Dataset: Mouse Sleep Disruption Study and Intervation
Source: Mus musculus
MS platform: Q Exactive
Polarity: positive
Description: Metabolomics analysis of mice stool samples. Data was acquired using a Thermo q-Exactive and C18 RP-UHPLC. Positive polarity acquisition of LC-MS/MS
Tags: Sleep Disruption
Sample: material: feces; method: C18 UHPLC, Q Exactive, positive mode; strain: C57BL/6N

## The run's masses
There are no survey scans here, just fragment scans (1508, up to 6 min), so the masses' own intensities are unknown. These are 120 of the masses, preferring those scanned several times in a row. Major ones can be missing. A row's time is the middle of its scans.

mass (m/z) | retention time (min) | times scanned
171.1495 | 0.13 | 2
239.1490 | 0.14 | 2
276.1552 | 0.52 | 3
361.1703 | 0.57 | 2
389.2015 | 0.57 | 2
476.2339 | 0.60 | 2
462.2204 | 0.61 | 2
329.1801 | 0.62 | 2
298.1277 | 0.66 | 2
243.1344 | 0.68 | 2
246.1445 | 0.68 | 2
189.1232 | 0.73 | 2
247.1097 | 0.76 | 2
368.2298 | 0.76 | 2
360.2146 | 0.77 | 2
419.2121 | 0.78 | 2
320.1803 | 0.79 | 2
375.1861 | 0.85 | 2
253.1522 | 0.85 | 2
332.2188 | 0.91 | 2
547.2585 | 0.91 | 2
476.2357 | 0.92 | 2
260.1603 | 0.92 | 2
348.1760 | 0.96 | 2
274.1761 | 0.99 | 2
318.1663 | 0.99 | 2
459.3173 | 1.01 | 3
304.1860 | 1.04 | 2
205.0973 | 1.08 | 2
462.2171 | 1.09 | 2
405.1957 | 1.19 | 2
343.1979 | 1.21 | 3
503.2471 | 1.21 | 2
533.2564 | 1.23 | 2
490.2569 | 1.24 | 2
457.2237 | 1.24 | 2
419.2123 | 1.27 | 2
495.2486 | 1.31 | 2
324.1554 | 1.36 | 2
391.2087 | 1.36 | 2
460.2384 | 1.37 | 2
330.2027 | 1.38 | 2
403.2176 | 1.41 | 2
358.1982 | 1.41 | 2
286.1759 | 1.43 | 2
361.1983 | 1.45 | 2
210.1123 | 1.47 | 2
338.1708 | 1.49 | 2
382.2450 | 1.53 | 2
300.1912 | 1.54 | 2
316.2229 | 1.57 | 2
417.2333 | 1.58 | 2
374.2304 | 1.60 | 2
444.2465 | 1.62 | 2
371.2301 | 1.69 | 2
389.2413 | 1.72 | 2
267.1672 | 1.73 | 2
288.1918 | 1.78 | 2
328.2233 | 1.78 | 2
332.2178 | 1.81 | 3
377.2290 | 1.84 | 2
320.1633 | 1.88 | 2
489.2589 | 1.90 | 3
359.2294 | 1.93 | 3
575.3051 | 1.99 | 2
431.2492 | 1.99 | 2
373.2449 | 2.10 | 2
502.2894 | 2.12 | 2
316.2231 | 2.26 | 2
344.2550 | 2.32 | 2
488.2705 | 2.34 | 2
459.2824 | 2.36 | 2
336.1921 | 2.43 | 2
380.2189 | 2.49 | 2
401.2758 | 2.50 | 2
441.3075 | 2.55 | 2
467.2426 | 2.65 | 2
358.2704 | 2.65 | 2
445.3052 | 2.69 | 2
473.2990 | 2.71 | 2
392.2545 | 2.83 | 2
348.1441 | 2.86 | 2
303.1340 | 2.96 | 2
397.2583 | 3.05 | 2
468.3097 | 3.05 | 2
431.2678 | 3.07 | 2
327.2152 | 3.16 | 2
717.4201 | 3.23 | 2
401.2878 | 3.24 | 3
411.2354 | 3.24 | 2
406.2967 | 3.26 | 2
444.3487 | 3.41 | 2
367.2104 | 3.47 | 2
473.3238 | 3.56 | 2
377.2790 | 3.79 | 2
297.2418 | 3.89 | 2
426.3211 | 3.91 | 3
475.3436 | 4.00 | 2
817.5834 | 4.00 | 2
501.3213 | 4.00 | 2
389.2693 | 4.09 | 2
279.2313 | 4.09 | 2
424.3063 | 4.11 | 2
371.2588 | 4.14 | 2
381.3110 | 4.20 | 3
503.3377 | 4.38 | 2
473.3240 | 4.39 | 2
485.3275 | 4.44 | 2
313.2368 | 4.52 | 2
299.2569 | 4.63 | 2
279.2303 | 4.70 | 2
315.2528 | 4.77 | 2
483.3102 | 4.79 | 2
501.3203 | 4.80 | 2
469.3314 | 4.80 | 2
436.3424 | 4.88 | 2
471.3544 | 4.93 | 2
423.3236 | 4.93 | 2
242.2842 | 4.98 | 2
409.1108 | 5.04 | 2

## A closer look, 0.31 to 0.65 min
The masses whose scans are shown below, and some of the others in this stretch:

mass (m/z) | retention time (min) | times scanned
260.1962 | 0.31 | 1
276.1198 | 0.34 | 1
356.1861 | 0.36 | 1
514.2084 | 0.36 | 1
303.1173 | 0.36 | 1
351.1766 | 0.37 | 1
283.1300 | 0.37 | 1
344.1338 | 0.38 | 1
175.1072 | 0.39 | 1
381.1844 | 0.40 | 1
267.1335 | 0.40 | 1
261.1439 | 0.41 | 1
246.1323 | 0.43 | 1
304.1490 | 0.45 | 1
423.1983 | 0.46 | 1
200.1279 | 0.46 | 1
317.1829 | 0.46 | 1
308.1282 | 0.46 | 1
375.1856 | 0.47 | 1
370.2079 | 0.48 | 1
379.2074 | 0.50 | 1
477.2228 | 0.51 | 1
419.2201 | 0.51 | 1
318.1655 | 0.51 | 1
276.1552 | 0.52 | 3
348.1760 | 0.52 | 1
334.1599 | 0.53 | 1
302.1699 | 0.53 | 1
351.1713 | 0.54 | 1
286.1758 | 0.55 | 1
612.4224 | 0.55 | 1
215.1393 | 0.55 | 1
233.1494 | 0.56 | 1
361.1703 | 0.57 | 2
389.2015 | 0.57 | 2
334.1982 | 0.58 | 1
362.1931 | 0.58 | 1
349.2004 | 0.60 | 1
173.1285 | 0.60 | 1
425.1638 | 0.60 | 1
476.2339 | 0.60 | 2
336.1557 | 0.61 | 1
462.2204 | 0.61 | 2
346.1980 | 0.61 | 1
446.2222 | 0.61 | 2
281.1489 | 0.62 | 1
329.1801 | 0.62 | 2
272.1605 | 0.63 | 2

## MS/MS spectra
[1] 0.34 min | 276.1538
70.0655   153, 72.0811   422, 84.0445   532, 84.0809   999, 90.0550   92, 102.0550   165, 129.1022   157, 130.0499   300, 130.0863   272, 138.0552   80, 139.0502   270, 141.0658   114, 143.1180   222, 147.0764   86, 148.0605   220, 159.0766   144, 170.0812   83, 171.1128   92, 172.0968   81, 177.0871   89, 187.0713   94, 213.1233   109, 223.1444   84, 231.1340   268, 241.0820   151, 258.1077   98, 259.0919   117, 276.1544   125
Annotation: Tentative composition C11H22N3O5+. A better scan would help confirm this.
Fragment ions: m/z 70.0655 C4H8N+; m/z 72.0811 C4H10N+; m/z 84.0445 C4H6NO+ (C7H16N2O4 lost); m/z 84.0809 C5H10N+ (C6H12N2O5 lost); m/z 90.0550 C3H8NO2+ (C8H14N2O3 lost); m/z 102.0550 C4H8NO2+ (C7H14N2O3 lost); m/z 129.1022 C6H13N2O+ (C5H9NO4 lost); m/z 130.0499 C5H8NO3+ (C6H14N2O2 lost); m/z 130.0863 C6H12NO2+ (C5H10N2O3 lost); m/z 138.0552 C7H8NO2+; m/z 139.0502 C6H7N2O2+; m/z 141.0658 C6H9N2O2+ (C5H13NO3 lost); m/z 143.1180 C7H15N2O+ (C4H7NO4 lost); m/z 147.0764 C5H11N2O3+ (C6H11NO2 lost); m/z 148.0605 C5H10NO4+ (C6H12N2O lost); m/z 159.0766 C6H11N2O3+ (C5H11NO2 lost); m/z 170.0812 C8H12NO3+ (C3H10N2O2 lost); m/z 171.1128 C8H15N2O2+ (C3H7NO3 lost); m/z 172.0968 C8H14NO3+ (C3H8N2O2 lost); m/z 177.0871 C6H13N2O4+ (C5H9NO lost); m/z 187.0713 C7H11N2O4+ (C4H11NO lost); m/z 213.1233 C10H17N2O3+ (CH5NO2 lost); m/z 231.1340 C10H19N2O4+ (CH3NO lost); m/z 276.1544 precursor

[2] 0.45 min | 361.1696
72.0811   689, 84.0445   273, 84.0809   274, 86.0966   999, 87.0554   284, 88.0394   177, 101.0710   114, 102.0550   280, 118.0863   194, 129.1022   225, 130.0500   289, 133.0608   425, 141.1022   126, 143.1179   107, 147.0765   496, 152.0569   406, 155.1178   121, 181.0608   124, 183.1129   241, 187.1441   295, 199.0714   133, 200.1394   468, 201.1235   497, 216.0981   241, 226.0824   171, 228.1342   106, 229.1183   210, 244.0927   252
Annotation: Likely formula C14H24N4O7 ([M+H]+, ion C14H25N4O7+).
Candidates for C14H24N4O7 [M+H]+, with the chance of each: Glu-Val-Asn, CC(C)C(NC(=O)C(N)CCC(=O)O)C(=O)NC(CC(N)=O)C(=O)O: 0.09; Glu-Asn-Val, CC(C)C(NC(=O)C(CC(N)=O)NC(=O)C(N)CCC(=O)O)C(=O)O: 0.03; not listed: 0.88
Fragment ions: m/z 72.0811 C4H10N+; m/z 84.0445 C4H6NO+; m/z 84.0809 C5H10N+; m/z 86.0966 C5H12N+; m/z 87.0554 C3H7N2O+; m/z 88.0394 C3H6NO2+; m/z 101.0710 C4H9N2O+; m/z 102.0550 C4H8NO2+; m/z 118.0863 C5H12NO2+; m/z 129.1022 C6H13N2O+; m/z 130.0500 C5H8NO3+; m/z 133.0608 C4H9N2O3+; m/z 141.1022 C7H13N2O+; m/z 143.1179 C7H15N2O+; m/z 147.0765 C5H11N2O3+; m/z 155.1178 C8H15N2O+; m/z 181.0608 C8H9N2O3+ (C6H16N2O4 lost); m/z 183.1129 C9H15N2O2+ (C5H10N2O5 lost); m/z 187.1441 C9H19N2O2+ (C5H6N2O5 lost); m/z 199.0714 C8H11N2O4+ (C6H14N2O3 lost); m/z 200.1394 C9H18N3O2+ (C5H7NO5 lost); m/z 201.1235 C9H17N2O3+ (C5H8N2O4 lost); m/z 216.0981 C8H14N3O4+ (C6H11NO3 lost); m/z 226.0824 C9H12N3O4+ (C5H13NO3 lost); m/z 228.1342 C10H18N3O3+ (C4H7NO4 lost); m/z 229.1183 C10H17N2O4+ (C4H8N2O3 lost); m/z 244.0927 C9H14N3O5+ (C5H11NO2 lost)

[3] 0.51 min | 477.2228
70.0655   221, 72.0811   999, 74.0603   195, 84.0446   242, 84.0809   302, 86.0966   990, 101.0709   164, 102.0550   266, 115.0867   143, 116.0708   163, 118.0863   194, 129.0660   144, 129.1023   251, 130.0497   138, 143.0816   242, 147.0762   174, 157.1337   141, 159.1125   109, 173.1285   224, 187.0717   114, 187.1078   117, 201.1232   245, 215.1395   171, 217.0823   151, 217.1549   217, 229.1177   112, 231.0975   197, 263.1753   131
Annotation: Tentative composition C22H34N2NaO8+. This ion alone may not settle the call.
Fragment ions: m/z 70.0655 C4H8N+; m/z 72.0811 C4H10N+; m/z 74.0603 C3H8NO+; m/z 84.0446 C4H6NO+; m/z 84.0809 C5H10N+; m/z 86.0966 C5H12N+; m/z 101.0709 C4H9N2O+; m/z 102.0550 C4H8NO2+; m/z 115.0867 C5H11N2O+; m/z 116.0708 C5H10NO2+; m/z 118.0863 C5H12NO2+; m/z 129.0660 C5H9N2O2+; m/z 129.1023 C6H13N2O+; m/z 130.0497 C5H8NO3+; m/z 143.0816 C6H11N2O2+; m/z 147.0762 C5H11N2O3+; m/z 157.1337 C8H17N2O+; m/z 159.1125 C7H15N2O2+; m/z 173.1285 C8H17N2O2+; m/z 187.0717 C7H11N2O4+; m/z 187.1078 C8H15N2O3+; m/z 201.1232 C9H17N2O3+; m/z 217.1549 C10H21N2O3+; m/z 229.1177 C10H17N2O4+; m/z 231.0975 C9H15N2O5+; m/z 263.1753 C15H23N2O2+

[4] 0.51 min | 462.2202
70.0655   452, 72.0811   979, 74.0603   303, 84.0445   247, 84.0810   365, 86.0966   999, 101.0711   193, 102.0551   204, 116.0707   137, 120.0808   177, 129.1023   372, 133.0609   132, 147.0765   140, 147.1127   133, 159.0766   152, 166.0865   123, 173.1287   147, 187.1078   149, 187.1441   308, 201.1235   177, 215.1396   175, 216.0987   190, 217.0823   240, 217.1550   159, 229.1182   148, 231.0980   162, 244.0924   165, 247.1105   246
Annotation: Likely formula C18H31N5O9 ([M+H]+, ion C18H32N5O9+).
Fragment ions: m/z 70.0655 C4H8N+; m/z 72.0811 C4H10N+; m/z 74.0603 C3H8NO+; m/z 84.0445 C4H6NO+; m/z 84.0810 C5H10N+; m/z 86.0966 C5H12N+; m/z 101.0711 C4H9N2O+; m/z 102.0551 C4H8NO2+; m/z 116.0707 C5H10NO2+; m/z 129.1023 C6H13N2O+; m/z 133.0609 C4H9N2O3+; m/z 147.0765 C5H11N2O3+; m/z 147.1127 C6H15N2O2+; m/z 159.0766 C6H11N2O3+; m/z 166.0865 C9H12NO2+; m/z 173.1287 C8H17N2O2+; m/z 187.1078 C8H15N2O3+; m/z 187.1441 C9H19N2O2+; m/z 201.1235 C9H17N2O3+; m/z 215.1396 C10H19N2O3+; m/z 216.0987 C8H14N3O4+; m/z 217.0823 C8H13N2O5+; m/z 217.1550 C10H21N2O3+; m/z 229.1182 C10H17N2O4+; m/z 231.0980 C9H15N2O5+; m/z 244.0924 C9H14N3O5+

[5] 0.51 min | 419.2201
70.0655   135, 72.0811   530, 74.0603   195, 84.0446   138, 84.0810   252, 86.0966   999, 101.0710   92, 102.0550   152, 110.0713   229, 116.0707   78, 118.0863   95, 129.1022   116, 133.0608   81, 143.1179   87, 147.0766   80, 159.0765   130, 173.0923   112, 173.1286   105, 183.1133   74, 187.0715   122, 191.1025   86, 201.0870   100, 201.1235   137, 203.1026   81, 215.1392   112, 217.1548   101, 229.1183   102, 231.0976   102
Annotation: Fragments with one fitting formula: 159.0765 C6H11N2O3+, 147.0766 C5H11N2O3+, 118.0863 C5H12NO2+, 116.0707 C5H10NO2+, 102.0550 C4H8NO2+, 101.0710 C4H9N2O+, 86.0966 C5H12N+, 84.0810 C5H10N+, 84.0446 C4H6NO+, 74.0603 C3H8NO+, 72.0811 C4H10N+, 70.0655 C4H8N+. Possible markers: 86.0966 (leucine or isoleucine immonium), 84.0810 (lysine or pipecolate immonium). No formula scored well. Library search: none.

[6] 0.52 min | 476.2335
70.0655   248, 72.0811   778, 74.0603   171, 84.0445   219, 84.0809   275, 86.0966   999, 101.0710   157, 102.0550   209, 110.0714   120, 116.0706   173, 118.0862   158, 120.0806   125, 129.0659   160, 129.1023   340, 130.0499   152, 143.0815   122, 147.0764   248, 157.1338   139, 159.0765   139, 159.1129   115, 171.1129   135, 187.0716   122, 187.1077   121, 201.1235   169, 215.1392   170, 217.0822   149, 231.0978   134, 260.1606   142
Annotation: Likely formula C19H33N5O9 ([M+H]+, ion C19H34N5O9+). A better scan would help confirm this.
Fragment ions: m/z 70.0655 C4H8N+; m/z 72.0811 C4H10N+; m/z 74.0603 C3H8NO+; m/z 84.0445 C4H6NO+; m/z 84.0809 C5H10N+; m/z 86.0966 C5H12N+; m/z 101.0710 C4H9N2O+; m/z 102.0550 C4H8NO2+; m/z 110.0714 C5H8N3+; m/z 116.0706 C5H10NO2+; m/z 118.0862 C5H12NO2+; m/z 129.0659 C5H9N2O2+; m/z 129.1023 C6H13N2O+; m/z 130.0499 C5H8NO3+; m/z 143.0815 C6H11N2O2+; m/z 147.0764 C5H11N2O3+; m/z 157.1338 C8H17N2O+; m/z 159.0765 C6H11N2O3+; m/z 159.1129 C7H15N2O2+; m/z 171.1129 C8H15N2O2+; m/z 187.0716 C7H11N2O4+; m/z 187.1077 C8H15N2O3+; m/z 201.1235 C9H17N2O3+; m/z 215.1392 C10H19N2O3+; m/z 217.0822 C8H13N2O5+; m/z 231.0978 C9H15N2O5+; m/z 260.1606 C11H22N3O4+

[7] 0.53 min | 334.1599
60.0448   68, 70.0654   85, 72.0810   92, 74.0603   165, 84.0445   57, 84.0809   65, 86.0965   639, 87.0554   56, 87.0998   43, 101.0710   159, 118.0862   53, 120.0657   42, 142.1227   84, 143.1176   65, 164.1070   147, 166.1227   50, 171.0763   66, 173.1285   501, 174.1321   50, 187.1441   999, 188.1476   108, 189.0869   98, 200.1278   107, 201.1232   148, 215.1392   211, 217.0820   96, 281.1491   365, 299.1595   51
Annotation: Likely formula C13H23N3O7 ([M+H]+, ion C13H24N3O7+).
Fragment ions: m/z 60.0448 C2H6NO+; m/z 70.0654 C4H8N+; m/z 72.0810 C4H10N+; m/z 74.0603 C3H8NO+; m/z 84.0445 C4H6NO+; m/z 84.0809 C5H10N+; m/z 86.0965 C5H12N+; m/z 87.0554 C3H7N2O+; m/z 101.0710 C4H9N2O+; m/z 118.0862 C5H12NO2+; m/z 142.1227 C8H16NO+ (C5H8N2O6 lost); m/z 143.1176 C7H15N2O+ (C6H9NO6 lost); m/z 164.1070 C10H14NO+ (C3H10N2O6 lost); m/z 166.1227 C10H16NO+ (C3H8N2O6 lost); m/z 171.0763 C7H11N2O3+ (C6H13NO4 lost); m/z 173.1285 C8H17N2O2+ (C5H7NO5 lost); m/z 187.1441 C9H19N2O2+ (C4H5NO5 lost); m/z 189.0869 C7H13N2O4+ (C6H11NO3 lost); m/z 200.1278 C10H18NO3+ (C3H6N2O4 lost); m/z 201.1232 C9H17N2O3+ (C4H7NO4 lost); m/z 215.1392 C10H19N2O3+ (C3H5NO4 lost); m/z 217.0820 C8H13N2O5+ (C5H11NO2 lost)

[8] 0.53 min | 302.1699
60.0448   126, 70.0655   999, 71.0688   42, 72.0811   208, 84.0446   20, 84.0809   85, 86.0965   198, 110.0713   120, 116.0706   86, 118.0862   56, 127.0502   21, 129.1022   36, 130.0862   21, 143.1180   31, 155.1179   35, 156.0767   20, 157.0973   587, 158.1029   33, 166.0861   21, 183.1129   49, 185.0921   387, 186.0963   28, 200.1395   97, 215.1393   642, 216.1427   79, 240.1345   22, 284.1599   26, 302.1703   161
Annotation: Likely Ser-Pro-Val, CC(C)C(NC(=O)C1CCCN1C(=O)C(N)CO)C(=O)O or a close isomer (C13H23N3O5, [M+H]+).
Fragment ions: m/z 60.0448 C2H6NO+; m/z 70.0655 C4H8N+; m/z 72.0811 C4H10N+; m/z 84.0809 C5H10N+; m/z 86.0965 C5H12N+; m/z 110.0713 C5H8N3+ (C8H16O5 lost); m/z 116.0706 C5H10NO2+ (C8H14N2O3 lost); m/z 118.0862 C5H12NO2+ (C8H12N2O3 lost); m/z 157.0973 C7H13N2O2+ (C6H11NO3 lost); m/z 183.1129 C9H15N2O2+ (C4H9NO3 lost); m/z 185.0921 C8H13N2O3+ (C5H11NO2 lost); m/z 200.1395 C9H18N3O2+ (C4H6O3 lost); m/z 215.1393 C10H19N2O3+ (C3H5NO2 lost); m/z 302.1703 precursor

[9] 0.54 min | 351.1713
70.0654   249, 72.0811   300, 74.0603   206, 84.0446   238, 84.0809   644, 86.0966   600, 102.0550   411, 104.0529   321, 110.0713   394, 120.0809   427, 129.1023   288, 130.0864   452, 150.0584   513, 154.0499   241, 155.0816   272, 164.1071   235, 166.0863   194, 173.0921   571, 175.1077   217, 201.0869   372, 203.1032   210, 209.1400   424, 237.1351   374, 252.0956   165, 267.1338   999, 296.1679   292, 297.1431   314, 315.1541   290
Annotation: Fragments with one fitting formula: 173.0921 C7H13N2O3+, 102.0550 C4H8NO2+, 86.0966 C5H12N+, 84.0809 C5H10N+, 84.0446 C4H6NO+, 74.0603 C3H8NO+, 72.0811 C4H10N+, 70.0654 C4H8N+. Possible markers: 86.0966 (leucine or isoleucine immonium), 84.0809 (lysine or pipecolate immonium), 84.0446 (glutamate or glutamine fragment). No formula scored well. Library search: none.

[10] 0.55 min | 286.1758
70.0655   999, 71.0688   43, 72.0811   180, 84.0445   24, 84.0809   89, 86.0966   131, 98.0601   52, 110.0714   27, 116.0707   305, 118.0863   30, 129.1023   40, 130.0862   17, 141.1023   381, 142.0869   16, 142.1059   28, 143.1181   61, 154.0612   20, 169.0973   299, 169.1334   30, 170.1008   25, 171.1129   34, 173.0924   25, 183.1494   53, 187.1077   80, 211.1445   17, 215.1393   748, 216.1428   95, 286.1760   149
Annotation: [M+H]+ of C13H23N3O4; a weak lead is Ala-Pro-Val, CC(N)C(=O)N1CCCC1C(=O)NC(C(=O)O)C(C)C or something close to it.
Fragment ions: m/z 70.0655 C4H8N+; m/z 72.0811 C4H10N+; m/z 84.0809 C5H10N+; m/z 86.0966 C5H12N+; m/z 98.0601 C5H8NO+ (C8H16N2O3 lost); m/z 116.0707 C5H10NO2+ (C8H14N2O2 lost); m/z 141.1023 C7H13N2O+ (C6H11NO3 lost); m/z 143.1181 C7H15N2O+ (C6H9NO3 lost); m/z 169.0973 C8H13N2O2+ (C5H11NO2 lost); m/z 183.1494 C10H19N2O+ (C3H5NO3 lost); m/z 187.1077 C8H15N2O3+ (C5H9NO lost); m/z 215.1393 C10H19N2O3+ (C3H5NO lost); m/z 286.1760 precursor

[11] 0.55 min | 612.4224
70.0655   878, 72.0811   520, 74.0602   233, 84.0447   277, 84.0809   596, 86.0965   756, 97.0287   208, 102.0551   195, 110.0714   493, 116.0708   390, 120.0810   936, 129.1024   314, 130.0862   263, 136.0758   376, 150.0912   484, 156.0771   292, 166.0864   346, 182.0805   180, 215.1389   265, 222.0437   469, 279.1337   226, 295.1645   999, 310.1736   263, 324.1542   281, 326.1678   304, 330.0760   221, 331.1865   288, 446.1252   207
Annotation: Fragments with one fitting formula: 116.0708 C5H10NO2+, 102.0551 C4H8NO2+, 86.0965 C5H12N+, 84.0809 C5H10N+, 84.0447 C4H6NO+, 74.0602 C3H8NO+, 72.0811 C4H10N+, 70.0655 C4H8N+. Possible markers: 86.0965 (leucine or isoleucine immonium), 84.0809 (lysine or pipecolate immonium), 84.0447 (glutamate or glutamine fragment). Candidate ion formulas, none certain: C32H58N3O8+ 0.12. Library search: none.

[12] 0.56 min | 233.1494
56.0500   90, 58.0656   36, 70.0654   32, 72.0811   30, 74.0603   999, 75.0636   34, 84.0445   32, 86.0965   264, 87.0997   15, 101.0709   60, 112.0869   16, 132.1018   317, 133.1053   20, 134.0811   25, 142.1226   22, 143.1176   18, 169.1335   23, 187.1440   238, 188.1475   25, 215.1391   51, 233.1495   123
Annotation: Likely formula C10H20N2O4 ([M+H]+, ion C10H21N2O4+). Class: Carboxylic acids and derivatives.
Fragment ions: m/z 56.0500 C3H6N+ (C7H15NO4 lost); m/z 74.0603 C3H8NO+ (C7H13NO3 lost); m/z 86.0965 C5H12N+ (C5H9NO4 lost); m/z 101.0709 C4H9N2O+ (C6H12O3 lost); m/z 132.1018 C6H14NO2+ (C4H7NO2 lost); m/z 187.1440 C9H19N2O2+ (CH2O2 lost); m/z 215.1391 C10H19N2O3+ (H2O lost); m/z 233.1495 precursor

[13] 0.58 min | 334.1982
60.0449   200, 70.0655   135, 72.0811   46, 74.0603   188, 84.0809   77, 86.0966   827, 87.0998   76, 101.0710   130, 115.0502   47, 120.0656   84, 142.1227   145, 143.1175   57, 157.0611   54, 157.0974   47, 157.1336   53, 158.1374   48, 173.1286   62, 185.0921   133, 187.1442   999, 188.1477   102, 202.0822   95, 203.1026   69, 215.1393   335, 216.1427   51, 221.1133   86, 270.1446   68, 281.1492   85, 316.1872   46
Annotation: [M+H]+ of C14H27N3O6; a weak lead is Leu-Thr-Thr, CC(C)CC(N)C(=O)NC(C(=O)NC(C(=O)O)C(C)O)C(C)O or something close to it.
Candidates for C14H27N3O6 [M+H]+, with the chance of each: Leu-Thr-Thr, CC(C)CC(N)C(=O)NC(C(=O)NC(C(=O)O)C(C)O)C(C)O: 0.28; Ile-Thr-Thr, CCC(C)C(N)C(=O)NC(C(=O)NC(C(=O)O)C(C)O)C(C)O: 0.08; not listed: 0.64
Fragment ions: m/z 60.0449 C2H6NO+; m/z 70.0655 C4H8N+; m/z 72.0811 C4H10N+; m/z 74.0603 C3H8NO+; m/z 84.0809 C5H10N+; m/z 86.0966 C5H12N+; m/z 101.0710 C4H9N2O+; m/z 115.0502 C4H7N2O2+; m/z 142.1227 C8H16NO+ (C6H12N2O5 lost); m/z 143.1175 C7H15N2O+ (C7H13NO5 lost); m/z 157.0611 C6H9N2O3+ (C8H19NO3 lost); m/z 157.0974 C7H13N2O2+ (C7H15NO4 lost); m/z 157.1336 C8H17N2O+ (C6H11NO5 lost); m/z 173.1286 C8H17N2O2+ (C6H11NO4 lost); m/z 185.0921 C8H13N2O3+ (C6H15NO3 lost); m/z 187.1442 C9H19N2O2+ (C5H9NO4 lost); m/z 202.0822 C7H12N3O4+ (C7H16O2 lost); m/z 203.1026 C8H15N2O4+ (C6H13NO2 lost); m/z 215.1393 C10H19N2O3+ (C4H9NO3 lost); m/z 221.1133 C8H17N2O5+ (C6H11NO lost); m/z 270.1446 C12H20N3O4+; m/z 281.1492 C14H21N2O4+ (2 H2O + NH3 lost); m/z 316.1872 C14H26N3O5+ (H2O lost)

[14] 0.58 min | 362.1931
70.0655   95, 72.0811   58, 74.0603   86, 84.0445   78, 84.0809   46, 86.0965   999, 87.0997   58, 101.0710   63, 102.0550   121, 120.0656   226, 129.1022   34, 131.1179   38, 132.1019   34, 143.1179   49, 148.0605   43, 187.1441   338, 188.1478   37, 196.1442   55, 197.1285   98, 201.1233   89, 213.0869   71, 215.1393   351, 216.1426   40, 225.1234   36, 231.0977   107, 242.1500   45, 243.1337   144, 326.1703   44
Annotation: Likely formula C15H27N3O7 ([M+H]+, ion C15H28N3O7+). Class: Polypeptides.
Candidates for C15H27N3O7 [M+H]+, with the chance of each: Leu-Glu-Thr, CC(C)CC(N)C(=O)NC(CCC(=O)O)C(=O)NC(C(=O)O)C(C)O: 0.09; Ile-Glu-Thr, CCC(C)C(N)C(=O)NC(CCC(=O)O)C(=O)NC(C(=O)O)C(C)O: 0.05; Leu-Thr-Glu, CC(C)CC(N)C(=O)NC(C(=O)NC(CCC(=O)O)C(=O)O)C(C)O: 0.04; not listed: 0.82
Fragment ions: m/z 70.0655 C4H8N+; m/z 72.0811 C4H10N+; m/z 74.0603 C3H8NO+; m/z 84.0445 C4H6NO+; m/z 84.0809 C5H10N+; m/z 86.0965 C5H12N+; m/z 101.0710 C4H9N2O+; m/z 102.0550 C4H8NO2+; m/z 143.1179 C7H15N2O+; m/z 148.0605 C5H10NO4+; m/z 187.1441 C9H19N2O2+ (C6H9NO5 lost); m/z 196.1442 C10H18N3O+ (C5H10O6 lost); m/z 197.1285 C10H17N2O2+ (C5H11NO5 lost); m/z 201.1233 C9H17N2O3+ (C6H11NO4 lost); m/z 213.0869 C9H13N2O4+ (C6H15NO3 lost); m/z 215.1393 C10H19N2O3+ (C5H9NO4 lost); m/z 231.0977 C9H15N2O5+ (C6H13NO2 lost); m/z 242.1500 C11H20N3O3+ (C4H8O4 lost); m/z 243.1337 C11H19N2O4+ (C4H9NO3 lost); m/z 326.1703 C15H24N3O5+ (2 H2O lost)

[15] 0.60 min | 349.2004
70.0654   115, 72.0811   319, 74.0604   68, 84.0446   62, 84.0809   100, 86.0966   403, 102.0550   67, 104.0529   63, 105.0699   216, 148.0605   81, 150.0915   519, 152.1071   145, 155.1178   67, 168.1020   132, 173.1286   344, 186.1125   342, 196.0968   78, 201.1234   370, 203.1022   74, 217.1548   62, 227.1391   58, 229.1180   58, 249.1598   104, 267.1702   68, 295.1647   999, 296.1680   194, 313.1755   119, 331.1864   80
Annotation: Fragments with one fitting formula: 105.0699 C8H9+, 102.0550 C4H8NO2+, 86.0966 C5H12N+, 84.0809 C5H10N+, 84.0446 C4H6NO+, 74.0604 C3H8NO+, 72.0811 C4H10N+, 70.0654 C4H8N+. Possible markers: 86.0966 (leucine or isoleucine immonium). No formula scored well. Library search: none.

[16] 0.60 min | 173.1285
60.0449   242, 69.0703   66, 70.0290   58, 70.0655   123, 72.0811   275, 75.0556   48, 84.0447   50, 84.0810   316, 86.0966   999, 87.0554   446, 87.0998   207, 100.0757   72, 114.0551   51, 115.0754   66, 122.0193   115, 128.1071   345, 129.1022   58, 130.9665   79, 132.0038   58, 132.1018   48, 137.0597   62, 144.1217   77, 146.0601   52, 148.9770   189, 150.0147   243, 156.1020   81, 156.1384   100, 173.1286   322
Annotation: The ion is C8H17N2O2+. Class: Carboxylic acids and derivatives.
Fragment ions: m/z 60.0449 C2H6NO+ (C6H11NO lost); m/z 69.0703 C5H9+ (C3H8N2O2 lost); m/z 70.0290 C3H4NO+ (C5H13NO lost); m/z 70.0655 C4H8N+ (C4H9NO2 lost); m/z 72.0811 C4H10N+ (C4H7NO2 lost); m/z 75.0556 C2H7N2O+ (C6H10O lost); m/z 84.0447 C4H6NO+ (C4H11NO lost); m/z 84.0810 C5H10N+ (C3H7NO2 lost); m/z 86.0966 C5H12N+ (C3H5NO2 lost); m/z 87.0554 C3H7N2O+ (C5H10O lost); m/z 100.0757 C5H10NO+ (C3H7NO lost); m/z 114.0551 C5H8NO2+ (C3H9N lost); m/z 115.0754 C6H11O2+ (C2H6N2 lost); m/z 128.1071 C7H14NO+ (CH3NO lost); m/z 129.1022 C6H13N2O+ (C2H4O lost); m/z 132.1018 C6H14NO2+ (C2H3N lost); m/z 156.1020 C8H14NO2+ (NH3 lost); m/z 173.1286 precursor

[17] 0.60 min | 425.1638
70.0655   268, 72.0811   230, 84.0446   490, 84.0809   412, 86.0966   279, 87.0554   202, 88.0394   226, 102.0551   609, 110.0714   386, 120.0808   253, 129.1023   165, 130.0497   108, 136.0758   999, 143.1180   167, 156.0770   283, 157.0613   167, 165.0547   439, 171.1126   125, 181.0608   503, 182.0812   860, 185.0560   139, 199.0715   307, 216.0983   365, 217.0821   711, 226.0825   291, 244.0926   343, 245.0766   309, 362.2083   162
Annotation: [M+H]+ of C18H24N4O8; a weak lead is Asn-Glu-Tyr, NC(=O)CC(N)C(=O)NC(CCC(=O)O)C(=O)NC(Cc1ccc(O)cc1)C(=O)O or something close to it.
Candidates for C18H24N4O8 [M+H]+, with the chance of each: Asn-Glu-Tyr, NC(=O)CC(N)C(=O)NC(CCC(=O)O)C(=O)NC(Cc1ccc(O)cc1)C(=O)O: 0.39; not listed: 0.61
Fragment ions: m/z 70.0655 C4H8N+; m/z 72.0811 C4H10N+; m/z 84.0446 C4H6NO+; m/z 84.0809 C5H10N+; m/z 86.0966 C5H12N+; m/z 87.0554 C3H7N2O+; m/z 88.0394 C3H6NO2+; m/z 102.0551 C4H8NO2+; m/z 110.0714 C5H8N3+; m/z 129.1023 C6H13N2O+; m/z 130.0497 C5H8NO3+; m/z 136.0758 C8H10NO+; m/z 143.1180 C7H15N2O+; m/z 156.0770 C6H10N3O2+; m/z 157.0613 C6H9N2O3+; m/z 165.0547 C9H9O3+; m/z 171.1126 C8H15N2O2+; m/z 181.0608 C8H9N2O3+; m/z 182.0812 C9H12NO3+; m/z 185.0560 C7H9N2O4+; m/z 199.0715 C8H11N2O4+; m/z 216.0983 C8H14N3O4+; m/z 217.0821 C8H13N2O5+; m/z 226.0825 C9H12N3O4+ (C9H13NO4 lost); m/z 244.0926 C9H14N3O5+ (C9H11NO3 lost); m/z 245.0766 C9H13N2O6+ (C9H12N2O2 lost)

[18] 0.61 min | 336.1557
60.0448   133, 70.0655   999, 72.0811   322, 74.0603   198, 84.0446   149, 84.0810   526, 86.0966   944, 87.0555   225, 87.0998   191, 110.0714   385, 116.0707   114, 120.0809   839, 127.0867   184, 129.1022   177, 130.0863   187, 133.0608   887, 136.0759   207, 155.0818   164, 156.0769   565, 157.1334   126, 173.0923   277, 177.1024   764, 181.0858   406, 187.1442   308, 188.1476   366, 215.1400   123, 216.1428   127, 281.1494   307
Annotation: [M+H]+ of C16H21N3O5; a weak lead is Gly-Pro-Tyr, NCC(=O)N1CCCC1C(=O)NC(Cc1ccc(O)cc1)C(=O)O or something close to it. A better scan would help confirm this.
Fragment ions: m/z 60.0448 C2H6NO+; m/z 70.0655 C4H8N+; m/z 72.0811 C4H10N+; m/z 74.0603 C3H8NO+; m/z 84.0446 C4H6NO+; m/z 84.0810 C5H10N+; m/z 86.0966 C5H12N+; m/z 87.0555 C3H7N2O+; m/z 110.0714 C5H8N3+; m/z 116.0707 C5H10NO2+; m/z 127.0867 C6H11N2O+; m/z 129.1022 C6H13N2O+; m/z 130.0863 C6H12NO2+; m/z 133.0608 C4H9N2O3+; m/z 136.0759 C8H10NO+; m/z 155.0818 C7H11N2O2+ (C9H11NO3 lost); m/z 156.0769 C6H10N3O2+ (C10H12O3 lost); m/z 157.1334 C8H17N2O+ (C8H5NO4 lost); m/z 173.0923 C7H13N2O3+ (C9H9NO2 lost); m/z 177.1024 C10H13N2O+ (C6H9NO4 lost); m/z 181.0858 C10H13O3+ (C6H9N3O2 lost); m/z 215.1400 C10H19N2O3+ (C6H3NO2 lost); m/z 281.1494 C14H21N2O4+ (C2HNO lost)

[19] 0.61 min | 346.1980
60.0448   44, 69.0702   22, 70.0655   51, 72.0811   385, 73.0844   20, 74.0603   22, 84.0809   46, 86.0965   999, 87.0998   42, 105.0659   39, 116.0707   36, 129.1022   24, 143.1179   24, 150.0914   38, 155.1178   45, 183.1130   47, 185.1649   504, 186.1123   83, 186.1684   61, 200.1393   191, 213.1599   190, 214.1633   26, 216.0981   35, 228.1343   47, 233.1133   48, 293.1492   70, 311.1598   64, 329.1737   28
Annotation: Likely formula C15H27N3O6 ([M+H]+, ion C15H28N3O6+). Class: Polypeptides.
Candidates for C15H27N3O6 [M+H]+, with the chance of each: Val-Leu-Asp, CC(C)CC(NC(=O)C(N)C(C)C)C(=O)NC(CC(=O)O)C(=O)O: 0.11; Val-Ile-Asp, CCC(C)C(NC(=O)C(N)C(C)C)C(=O)NC(CC(=O)O)C(=O)O: 0.05; Leu-Val-Asp, CC(C)CC(N)C(=O)NC(C(=O)NC(CC(=O)O)C(=O)O)C(C)C: 0.03; not listed: 0.81
Fragment ions: m/z 60.0448 C2H6NO+; m/z 70.0655 C4H8N+; m/z 72.0811 C4H10N+; m/z 84.0809 C5H10N+; m/z 86.0965 C5H12N+; m/z 155.1178 C8H15N2O+ (C7H13NO5 lost); m/z 183.1130 C9H15N2O2+ (C6H13NO4 lost); m/z 185.1649 C10H21N2O+ (C5H7NO5 lost); m/z 186.1123 C9H16NO3+ (C6H12N2O3 lost); m/z 200.1393 C9H18N3O2+ (C6H10O4 lost); m/z 213.1599 C11H21N2O2+ (C4H7NO4 lost); m/z 228.1343 C10H18N3O3+ (C5H10O3 lost); m/z 233.1133 C9H17N2O5+ (C6H11NO lost); m/z 293.1492 C15H21N2O4+ (2 H2O + NH3 lost); m/z 311.1598 C15H23N2O5+ (H2O + NH3 lost)

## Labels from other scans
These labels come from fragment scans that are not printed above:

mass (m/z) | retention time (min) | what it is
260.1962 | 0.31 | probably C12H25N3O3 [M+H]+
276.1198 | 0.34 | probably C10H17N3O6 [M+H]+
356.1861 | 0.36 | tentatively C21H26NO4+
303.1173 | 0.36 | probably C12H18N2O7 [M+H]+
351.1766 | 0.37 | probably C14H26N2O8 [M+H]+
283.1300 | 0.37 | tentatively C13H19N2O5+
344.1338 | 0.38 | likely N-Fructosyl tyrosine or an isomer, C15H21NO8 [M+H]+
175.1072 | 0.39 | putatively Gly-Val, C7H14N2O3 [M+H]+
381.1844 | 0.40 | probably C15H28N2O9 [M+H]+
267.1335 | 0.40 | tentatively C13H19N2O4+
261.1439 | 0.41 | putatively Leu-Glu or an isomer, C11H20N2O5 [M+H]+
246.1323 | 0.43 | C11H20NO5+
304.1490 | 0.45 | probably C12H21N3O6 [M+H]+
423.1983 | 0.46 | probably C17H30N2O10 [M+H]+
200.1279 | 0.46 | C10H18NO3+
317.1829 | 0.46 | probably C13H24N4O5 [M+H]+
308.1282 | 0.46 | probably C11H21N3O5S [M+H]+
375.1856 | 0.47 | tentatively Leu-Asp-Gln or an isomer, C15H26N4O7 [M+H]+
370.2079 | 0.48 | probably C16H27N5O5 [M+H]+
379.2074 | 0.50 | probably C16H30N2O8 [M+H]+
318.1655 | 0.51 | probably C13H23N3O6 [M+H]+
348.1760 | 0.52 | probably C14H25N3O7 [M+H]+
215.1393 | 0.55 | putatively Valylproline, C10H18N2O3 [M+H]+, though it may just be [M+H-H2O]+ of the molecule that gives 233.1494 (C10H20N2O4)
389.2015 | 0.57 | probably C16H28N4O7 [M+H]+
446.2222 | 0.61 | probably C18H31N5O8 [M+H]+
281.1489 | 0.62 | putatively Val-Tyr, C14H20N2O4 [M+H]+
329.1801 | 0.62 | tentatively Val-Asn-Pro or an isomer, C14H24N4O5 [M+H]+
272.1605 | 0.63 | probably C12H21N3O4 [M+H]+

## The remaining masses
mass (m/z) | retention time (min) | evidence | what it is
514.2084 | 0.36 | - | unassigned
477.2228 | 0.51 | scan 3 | tentatively C22H34N2NaO8+
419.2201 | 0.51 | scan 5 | unassigned
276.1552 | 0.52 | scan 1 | tentatively C11H22N3O5+
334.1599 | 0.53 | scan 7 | probably C13H23N3O7 [M+H]+
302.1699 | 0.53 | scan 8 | likely Ser-Pro-Val or an isomer, C13H23N3O5 [M+H]+
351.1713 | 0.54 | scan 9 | unassigned
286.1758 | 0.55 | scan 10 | tentatively Ala-Pro-Val or an isomer, C13H23N3O4 [M+H]+
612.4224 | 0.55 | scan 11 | unassigned
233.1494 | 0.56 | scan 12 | probably C10H20N2O4 [M+H]+
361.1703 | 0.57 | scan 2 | probably C14H24N4O7 [M+H]+
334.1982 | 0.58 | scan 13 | tentatively Leu-Thr-Thr or an isomer, C14H27N3O6 [M+H]+
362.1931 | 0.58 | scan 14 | probably C15H27N3O7 [M+H]+
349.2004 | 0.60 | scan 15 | unassigned
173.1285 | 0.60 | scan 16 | C8H17N2O2+
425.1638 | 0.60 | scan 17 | tentatively Asn-Glu-Tyr or an isomer, C18H24N4O8 [M+H]+
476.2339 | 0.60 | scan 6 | probably C19H33N5O9 [M+H]+
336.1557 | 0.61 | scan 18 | tentatively Gly-Pro-Tyr or an isomer, C16H21N3O5 [M+H]+
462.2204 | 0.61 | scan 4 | probably C18H31N5O9 [M+H]+
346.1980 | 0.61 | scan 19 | probably C15H27N3O6 [M+H]+